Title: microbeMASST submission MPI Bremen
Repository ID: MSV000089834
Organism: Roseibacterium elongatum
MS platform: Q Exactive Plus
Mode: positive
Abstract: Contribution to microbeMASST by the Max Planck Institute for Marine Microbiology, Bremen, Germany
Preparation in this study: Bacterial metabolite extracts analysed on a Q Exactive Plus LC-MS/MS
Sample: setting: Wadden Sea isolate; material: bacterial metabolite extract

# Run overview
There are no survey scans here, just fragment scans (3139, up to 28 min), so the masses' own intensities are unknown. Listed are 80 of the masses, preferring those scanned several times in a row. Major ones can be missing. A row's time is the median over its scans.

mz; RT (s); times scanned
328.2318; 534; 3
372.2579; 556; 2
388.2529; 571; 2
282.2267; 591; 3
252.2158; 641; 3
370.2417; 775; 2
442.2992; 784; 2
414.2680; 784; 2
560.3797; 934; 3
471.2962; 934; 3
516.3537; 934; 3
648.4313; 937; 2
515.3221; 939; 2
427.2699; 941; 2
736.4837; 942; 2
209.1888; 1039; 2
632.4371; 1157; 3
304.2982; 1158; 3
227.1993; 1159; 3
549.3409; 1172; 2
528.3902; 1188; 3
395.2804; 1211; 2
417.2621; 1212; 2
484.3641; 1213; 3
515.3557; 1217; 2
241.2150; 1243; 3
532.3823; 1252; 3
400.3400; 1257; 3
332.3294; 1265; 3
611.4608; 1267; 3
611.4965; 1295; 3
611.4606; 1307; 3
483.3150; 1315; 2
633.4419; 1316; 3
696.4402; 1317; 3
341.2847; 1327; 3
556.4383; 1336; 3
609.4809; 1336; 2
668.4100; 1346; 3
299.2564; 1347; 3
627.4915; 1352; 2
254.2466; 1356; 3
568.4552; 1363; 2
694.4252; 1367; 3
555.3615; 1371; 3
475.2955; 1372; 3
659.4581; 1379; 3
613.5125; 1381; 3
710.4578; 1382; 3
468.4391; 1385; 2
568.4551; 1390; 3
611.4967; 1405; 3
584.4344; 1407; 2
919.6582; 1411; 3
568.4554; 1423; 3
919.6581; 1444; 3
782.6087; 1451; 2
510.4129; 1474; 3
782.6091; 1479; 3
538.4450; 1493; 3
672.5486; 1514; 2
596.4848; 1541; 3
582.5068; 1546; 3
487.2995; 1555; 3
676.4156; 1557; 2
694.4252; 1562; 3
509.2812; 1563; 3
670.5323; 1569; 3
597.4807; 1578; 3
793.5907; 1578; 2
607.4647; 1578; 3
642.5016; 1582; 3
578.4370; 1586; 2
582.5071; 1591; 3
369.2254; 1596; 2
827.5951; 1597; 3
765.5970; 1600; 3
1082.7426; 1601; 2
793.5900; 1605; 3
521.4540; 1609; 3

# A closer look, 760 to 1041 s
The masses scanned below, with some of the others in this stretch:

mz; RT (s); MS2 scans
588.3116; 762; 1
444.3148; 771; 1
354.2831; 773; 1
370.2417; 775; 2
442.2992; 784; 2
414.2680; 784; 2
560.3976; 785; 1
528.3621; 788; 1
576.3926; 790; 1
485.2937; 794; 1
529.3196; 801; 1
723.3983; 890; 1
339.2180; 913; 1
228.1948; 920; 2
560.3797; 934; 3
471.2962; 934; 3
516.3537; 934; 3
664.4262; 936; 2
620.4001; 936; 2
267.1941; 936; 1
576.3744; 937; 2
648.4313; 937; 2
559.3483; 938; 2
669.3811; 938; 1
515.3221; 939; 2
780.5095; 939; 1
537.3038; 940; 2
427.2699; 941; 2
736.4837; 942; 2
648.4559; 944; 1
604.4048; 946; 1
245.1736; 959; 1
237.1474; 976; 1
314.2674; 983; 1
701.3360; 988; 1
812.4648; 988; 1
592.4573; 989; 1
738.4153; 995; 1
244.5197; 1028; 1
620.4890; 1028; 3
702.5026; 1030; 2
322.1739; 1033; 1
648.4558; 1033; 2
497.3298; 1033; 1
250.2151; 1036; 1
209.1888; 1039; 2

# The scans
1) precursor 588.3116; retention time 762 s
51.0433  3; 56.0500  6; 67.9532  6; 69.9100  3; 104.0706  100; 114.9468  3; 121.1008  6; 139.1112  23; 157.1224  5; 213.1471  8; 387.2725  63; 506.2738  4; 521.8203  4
Fragments with one fitting formula: 121.1008 C9H13+, 104.0706 C4H10NO2+, 56.0500 C3H6N+. Candidate ion formulas, none certain: C32H46NO9+ 0.08.

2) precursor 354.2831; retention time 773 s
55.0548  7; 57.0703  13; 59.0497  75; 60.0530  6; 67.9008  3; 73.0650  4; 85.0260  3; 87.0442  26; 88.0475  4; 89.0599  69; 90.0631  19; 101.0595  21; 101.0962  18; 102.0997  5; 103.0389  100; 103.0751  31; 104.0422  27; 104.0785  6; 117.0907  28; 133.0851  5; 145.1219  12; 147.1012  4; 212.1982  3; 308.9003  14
Best ion formula, uncertain: C17H40NO6+. Confidence 0.55.
Peaks: 145.1219 C8H17O2+ | 133.0851 C6H13O3+ | 117.0907 C6H13O2+ | 103.0751 C5H11O2+ | 103.0389 C4H7O3+ | 101.0962 C6H13O+ | 101.0595 C5H9O2+ | 89.0599 C4H9O2+ | 87.0442 C4H7O2+ | 73.0650 C4H9O+ | 59.0497 C3H7O+ | 57.0703 C4H9+ | 55.0548 C4H7+

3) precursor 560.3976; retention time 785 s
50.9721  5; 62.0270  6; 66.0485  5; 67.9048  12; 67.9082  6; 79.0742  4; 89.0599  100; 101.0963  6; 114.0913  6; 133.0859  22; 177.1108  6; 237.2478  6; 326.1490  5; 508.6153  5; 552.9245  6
Likely formula C26H54O11 ([M+NH4]+, ion C26H58NO11+). This scan alone may not settle the call. Confidence 0.73.
Peaks: 133.0859 C6H13O3+ | 101.0963 C6H13O+ | 89.0599 C4H9O2+
Ranked candidates for C26H54O11 [M+NH4]+: 9% CC(CO)OCC(C)OCC(C)OCC(C)OCC(C)OCC(C)OCCOCCOCCOCCO (in silico) | 3% CC(O)COC(C)COC(C)COC(C)COC(C)COC(C)COCCOCCOCCOCCO (in silico) | 88% something else

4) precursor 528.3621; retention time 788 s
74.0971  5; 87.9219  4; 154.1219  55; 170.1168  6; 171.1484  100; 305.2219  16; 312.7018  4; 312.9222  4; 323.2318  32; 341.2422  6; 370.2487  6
Candidate ion formulas, none certain: C27H50N3O7+ 0.09.

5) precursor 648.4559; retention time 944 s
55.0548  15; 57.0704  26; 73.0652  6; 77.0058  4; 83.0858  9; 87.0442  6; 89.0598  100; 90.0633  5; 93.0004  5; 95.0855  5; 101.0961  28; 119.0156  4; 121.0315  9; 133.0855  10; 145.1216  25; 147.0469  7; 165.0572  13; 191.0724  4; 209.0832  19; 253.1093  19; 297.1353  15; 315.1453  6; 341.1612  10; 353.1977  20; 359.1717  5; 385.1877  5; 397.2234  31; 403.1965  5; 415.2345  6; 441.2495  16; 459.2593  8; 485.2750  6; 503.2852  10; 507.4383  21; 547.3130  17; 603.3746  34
Tentatively the lipid PE 29:1 (C34H66NO8P, [M+H]+). Confidence 0.62.
Peaks: 507.4383 C32H59O4+ (loss of C2H8NO4P) | 253.1093 C16H15NO2+• | 209.0832 C14H11NO+• | 165.0572 C12H7N+• | 145.1216 C8H17O2+ | 101.0961 C6H13O+ | 95.0855 C7H11+ | 87.0442 C4H7O2+ | 83.0858 C6H11+ | 73.0652 C4H9O+ | 57.0704 C4H9+ | 55.0548 C4H7+

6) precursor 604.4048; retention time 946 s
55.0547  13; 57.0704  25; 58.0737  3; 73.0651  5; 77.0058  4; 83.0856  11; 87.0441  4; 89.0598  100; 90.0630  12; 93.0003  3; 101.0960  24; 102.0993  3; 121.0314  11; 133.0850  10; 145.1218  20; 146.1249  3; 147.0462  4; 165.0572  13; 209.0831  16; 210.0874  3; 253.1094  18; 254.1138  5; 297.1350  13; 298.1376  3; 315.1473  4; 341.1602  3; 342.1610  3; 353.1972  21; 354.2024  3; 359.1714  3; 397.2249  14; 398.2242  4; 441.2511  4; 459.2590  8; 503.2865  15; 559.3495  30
Best ion formula, uncertain: C28H62NO10S+. This spectrum alone may not be enough to confirm it. Confidence 0.59.
Peaks: 559.3495 C26H55O10S+ (loss of C2H7N) | 503.2865 C22H47O10S+ (loss of C6H15N) | 145.1218 C8H17O2+ | 133.0850 C6H13O3+ | 121.0314 C4H9O2S+ | 101.0960 C6H13O+ | 89.0598 C4H9O2+ | 83.0856 C6H11+ | 77.0058 C2H5OS+ | 73.0651 C4H9O+ | 57.0704 C4H9+ | 55.0547 C4H7+
Ranked candidates for C28H58O10S [M+NH4]+: 36% CCCCCCCCCCCCCCCCOCCOCCOCCOCCOCCOCCOS(=O)(=O)O | 64% something else

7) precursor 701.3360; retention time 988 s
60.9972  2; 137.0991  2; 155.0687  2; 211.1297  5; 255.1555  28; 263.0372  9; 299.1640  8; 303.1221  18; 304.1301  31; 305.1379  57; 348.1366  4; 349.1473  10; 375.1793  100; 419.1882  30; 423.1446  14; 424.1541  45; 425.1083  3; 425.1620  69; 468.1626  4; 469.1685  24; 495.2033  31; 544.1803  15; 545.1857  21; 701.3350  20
Candidate ion formulas, none certain: C41H47F2N2O6+ 0.89. Top candidate: [M+H]+ of C41H46F2N2O6. Under C41H47F2N2O6+: fragments: 545.1857 C31H27F2N2O5+, 375.1793 C21H27O6+, 303.1221 C17H19O5+, 211.1297 C13H17F2+.

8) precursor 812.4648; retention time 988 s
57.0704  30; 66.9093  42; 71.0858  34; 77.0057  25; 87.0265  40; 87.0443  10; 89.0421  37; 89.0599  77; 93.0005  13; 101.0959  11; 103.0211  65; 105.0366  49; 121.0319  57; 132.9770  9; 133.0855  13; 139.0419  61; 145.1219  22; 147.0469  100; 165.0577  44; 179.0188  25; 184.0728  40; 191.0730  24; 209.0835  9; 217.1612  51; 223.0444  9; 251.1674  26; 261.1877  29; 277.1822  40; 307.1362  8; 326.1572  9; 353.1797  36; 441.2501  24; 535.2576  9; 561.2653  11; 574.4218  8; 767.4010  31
Fragments with one fitting formula: 145.1219 C8H17O2+, 133.0855 C6H13O3+, 101.0959 C6H13O+, 89.0599 C4H9O2+, 87.0443 C4H7O2+, 71.0858 C5H11+, 57.0704 C4H9+. Possible markers: 89.0599 (polyethylene glycol unit).

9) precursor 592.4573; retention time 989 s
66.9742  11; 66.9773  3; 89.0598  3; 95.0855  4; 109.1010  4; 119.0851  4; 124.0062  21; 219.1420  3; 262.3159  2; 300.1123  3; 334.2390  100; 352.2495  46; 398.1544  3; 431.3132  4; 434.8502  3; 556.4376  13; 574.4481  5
Likely formula C32H65NO6S ([M+H]+, ion C32H66NO6S+).

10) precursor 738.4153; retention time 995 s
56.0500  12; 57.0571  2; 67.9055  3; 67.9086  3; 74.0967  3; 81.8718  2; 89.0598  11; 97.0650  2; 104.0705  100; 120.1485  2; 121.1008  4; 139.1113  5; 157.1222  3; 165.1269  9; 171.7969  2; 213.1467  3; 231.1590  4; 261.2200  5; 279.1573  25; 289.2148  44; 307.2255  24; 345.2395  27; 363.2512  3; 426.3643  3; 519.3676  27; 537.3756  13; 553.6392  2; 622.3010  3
Fragments with one fitting formula: 139.1113 C9H15O+, 104.0705 C4H10NO2+, 89.0598 C4H9O2+, 56.0500 C3H6N+. Candidate ion formulas, none certain: C40H61NNaO10+ 0.09.

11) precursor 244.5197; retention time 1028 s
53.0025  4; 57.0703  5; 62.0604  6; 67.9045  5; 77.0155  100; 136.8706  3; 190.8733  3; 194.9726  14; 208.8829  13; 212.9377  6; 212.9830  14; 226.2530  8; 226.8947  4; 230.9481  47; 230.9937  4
No confident match or formula.

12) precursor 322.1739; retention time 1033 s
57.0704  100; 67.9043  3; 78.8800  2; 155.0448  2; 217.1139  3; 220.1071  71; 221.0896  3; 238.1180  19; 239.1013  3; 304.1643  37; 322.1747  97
Likely formula C16H23N3O4 ([M+H]+, ion C16H24N3O4+). Confidence 0.86.
Peaks: 322.1747 precursor | 304.1643 C16H22N3O3+ (loss of H2O) | 238.1180 C11H16N3O3+ (loss of C5H8O) | 220.1071 C11H14N3O2+ (loss of C5H10O2) | 57.0704 C4H9+

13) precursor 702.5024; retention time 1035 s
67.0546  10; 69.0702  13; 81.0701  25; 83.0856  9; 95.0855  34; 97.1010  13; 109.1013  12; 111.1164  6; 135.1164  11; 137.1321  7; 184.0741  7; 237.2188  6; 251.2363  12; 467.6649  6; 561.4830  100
The ion is C38H73NO8P+. Confidence 1.00. Class: Glycerophospholipids.
Peaks: 251.2363 C17H31O+ | 137.1321 C10H17+ | 135.1164 C10H15+ | 111.1164 C8H15+ | 109.1013 C8H13+ | 97.1010 C7H13+ | 95.0855 C7H11+ | 83.0856 C6H11+ | 81.0701 C6H9+ | 69.0702 C5H9+ | 67.0546 C5H7+

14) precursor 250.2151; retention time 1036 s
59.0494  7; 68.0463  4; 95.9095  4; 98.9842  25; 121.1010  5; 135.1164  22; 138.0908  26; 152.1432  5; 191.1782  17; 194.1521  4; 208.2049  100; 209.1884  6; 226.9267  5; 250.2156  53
The ion is C16H28NO+. Confidence 0.99.
Peaks: 250.2156 precursor | 208.2049 C14H26N+ (loss of C2H2O) | 152.1432 C10H18N+ (loss of C6H10O) | 138.0908 C8H12NO+ (loss of C8H16) | 135.1164 C10H15+ (loss of C6H13NO) | 121.1010 C9H13+ (loss of C7H15NO) | 59.0494 C3H7O+ (loss of C13H21N)

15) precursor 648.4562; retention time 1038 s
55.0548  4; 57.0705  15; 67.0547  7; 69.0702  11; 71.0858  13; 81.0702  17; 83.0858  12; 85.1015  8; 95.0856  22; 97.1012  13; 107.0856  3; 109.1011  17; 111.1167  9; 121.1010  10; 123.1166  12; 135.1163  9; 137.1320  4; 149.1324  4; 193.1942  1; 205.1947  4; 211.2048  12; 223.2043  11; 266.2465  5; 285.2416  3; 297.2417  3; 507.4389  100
PE 29:1, C34H66NO8P, [M+H]+; phosphatidylethanolamine by its class-specific fragments. Sum composition; the individual chains are not resolved.
Peaks: 507.4389 C32H59O4+ (loss of C2H8NO4P) | 266.2465 C17H32NO+ | 211.2048 C14H27O+ | 137.1320 C10H17+ | 135.1163 C10H15+ | 121.1010 C9H13+ | 111.1167 C8H15+ | 109.1011 C8H13+ | 97.1012 C7H13+ | 95.0856 C7H11+ | 85.1015 C6H13+ | 83.0858 C6H11+ | 81.0702 C6H9+ | 71.0858 C5H11+ | 69.0702 C5H9+ | 67.0547 C5H7+ | 57.0705 C4H9+

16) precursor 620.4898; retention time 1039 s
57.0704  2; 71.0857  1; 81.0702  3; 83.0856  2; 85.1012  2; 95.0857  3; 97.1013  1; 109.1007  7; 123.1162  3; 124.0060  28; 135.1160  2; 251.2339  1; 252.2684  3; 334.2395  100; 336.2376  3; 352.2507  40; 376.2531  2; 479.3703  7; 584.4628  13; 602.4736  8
[M+H]+ of C34H69NO6S; a weak lead is Sulfobacin A, CC(C)CCCCCCCCCCCC(O)CC(=O)NC(CS(=O)(=O)O)C(O)CCCCCCCCCCCC(C)C or something close to it. Confidence 0.54. Class: Fatty Acyls.
Peaks: 352.2507 C17H38NO4S+ | 334.2395 C17H36NO3S+ | 124.0060 C2H6NO3S+ | 109.1007 C8H13+

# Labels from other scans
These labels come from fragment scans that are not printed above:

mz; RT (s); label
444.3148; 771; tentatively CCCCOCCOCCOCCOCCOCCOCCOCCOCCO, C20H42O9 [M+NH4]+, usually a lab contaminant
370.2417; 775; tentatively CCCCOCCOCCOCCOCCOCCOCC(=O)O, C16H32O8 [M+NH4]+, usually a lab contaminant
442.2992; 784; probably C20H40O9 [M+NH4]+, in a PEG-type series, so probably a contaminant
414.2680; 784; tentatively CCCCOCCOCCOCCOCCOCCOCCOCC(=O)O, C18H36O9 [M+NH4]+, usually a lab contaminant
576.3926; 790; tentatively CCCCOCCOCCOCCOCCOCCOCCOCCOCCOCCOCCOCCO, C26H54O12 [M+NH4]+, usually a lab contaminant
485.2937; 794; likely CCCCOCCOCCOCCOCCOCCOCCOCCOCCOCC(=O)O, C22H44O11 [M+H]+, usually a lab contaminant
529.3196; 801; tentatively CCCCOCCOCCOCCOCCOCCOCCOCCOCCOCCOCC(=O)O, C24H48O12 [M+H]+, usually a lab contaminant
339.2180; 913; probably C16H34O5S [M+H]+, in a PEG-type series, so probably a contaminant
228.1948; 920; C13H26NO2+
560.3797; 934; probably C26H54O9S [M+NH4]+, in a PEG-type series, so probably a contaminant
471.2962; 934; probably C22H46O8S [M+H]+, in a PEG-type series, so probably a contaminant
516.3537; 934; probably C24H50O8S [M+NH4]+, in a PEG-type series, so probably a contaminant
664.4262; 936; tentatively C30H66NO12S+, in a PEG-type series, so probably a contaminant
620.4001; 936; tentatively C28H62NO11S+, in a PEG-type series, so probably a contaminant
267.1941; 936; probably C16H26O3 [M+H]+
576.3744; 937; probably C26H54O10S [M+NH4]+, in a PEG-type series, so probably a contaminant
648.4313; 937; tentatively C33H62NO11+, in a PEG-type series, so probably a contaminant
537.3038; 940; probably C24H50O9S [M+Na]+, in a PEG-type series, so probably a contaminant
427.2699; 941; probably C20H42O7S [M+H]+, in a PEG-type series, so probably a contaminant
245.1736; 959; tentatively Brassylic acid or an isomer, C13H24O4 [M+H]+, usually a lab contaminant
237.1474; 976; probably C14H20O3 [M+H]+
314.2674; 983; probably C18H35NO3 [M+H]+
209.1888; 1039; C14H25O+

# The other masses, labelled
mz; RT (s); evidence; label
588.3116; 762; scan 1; not assigned
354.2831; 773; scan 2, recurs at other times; tentatively C17H40NO6+ (perhaps background, or a peak's tail)
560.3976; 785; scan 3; probably C26H54O11 [M+NH4]+
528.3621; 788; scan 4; not assigned
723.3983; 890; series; probably a PEG-type polymer or detergent, one of a series with steps of C2H4O
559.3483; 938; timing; probably [M+H]+ of the molecule that gives 576.3744 (C26H54O10S), in a PEG-type series, so probably a contaminant
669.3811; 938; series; probably a PEG-type polymer or detergent, one of a series with steps of C2H4O
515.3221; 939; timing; probably [M+H]+ of the molecule that gives 537.3038 (C24H50O9S), in a PEG-type series, so probably a contaminant
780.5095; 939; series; probably a PEG-type polymer or detergent, one of a series with steps of C2H4O
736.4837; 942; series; probably a PEG-type polymer or detergent, one of a series with steps of C2H4O
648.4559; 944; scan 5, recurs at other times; tentatively PE 29:1, C34H66NO8P [M+H]+ (perhaps background, or a peak's tail)
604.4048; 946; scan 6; tentatively C28H62NO10S+, in a PEG-type series, so probably a contaminant
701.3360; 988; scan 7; not assigned
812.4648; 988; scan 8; not assigned
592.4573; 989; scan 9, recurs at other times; probably C32H65NO6S [M+H]+ (perhaps background, or a peak's tail)
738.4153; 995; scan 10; not assigned
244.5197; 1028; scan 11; not assigned
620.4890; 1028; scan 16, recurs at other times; tentatively Sulfobacin A or an isomer, C34H69NO6S [M+H]+ (perhaps background, or a peak's tail)
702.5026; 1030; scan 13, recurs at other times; C38H73NO8P+ (perhaps background, or a peak's tail)
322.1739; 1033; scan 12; probably C16H23N3O4 [M+H]+
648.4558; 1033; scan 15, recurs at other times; PE 29:1, C34H66NO8P [M+H]+ (perhaps background, or a peak's tail)
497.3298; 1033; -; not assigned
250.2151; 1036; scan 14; C16H28NO+

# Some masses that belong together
- At 937 s, 2 masses probably come from one molecule, C26H54O10S, in a PEG-type series, so probably a contaminant: 576.3744 [M+NH4]+ and 559.3483 [M+H]+.
- At 940 s, 2 masses probably come from one molecule, C24H50O9S, in a PEG-type series, so probably a contaminant: 537.3038 [M+Na]+ and 515.3221 [M+H]+.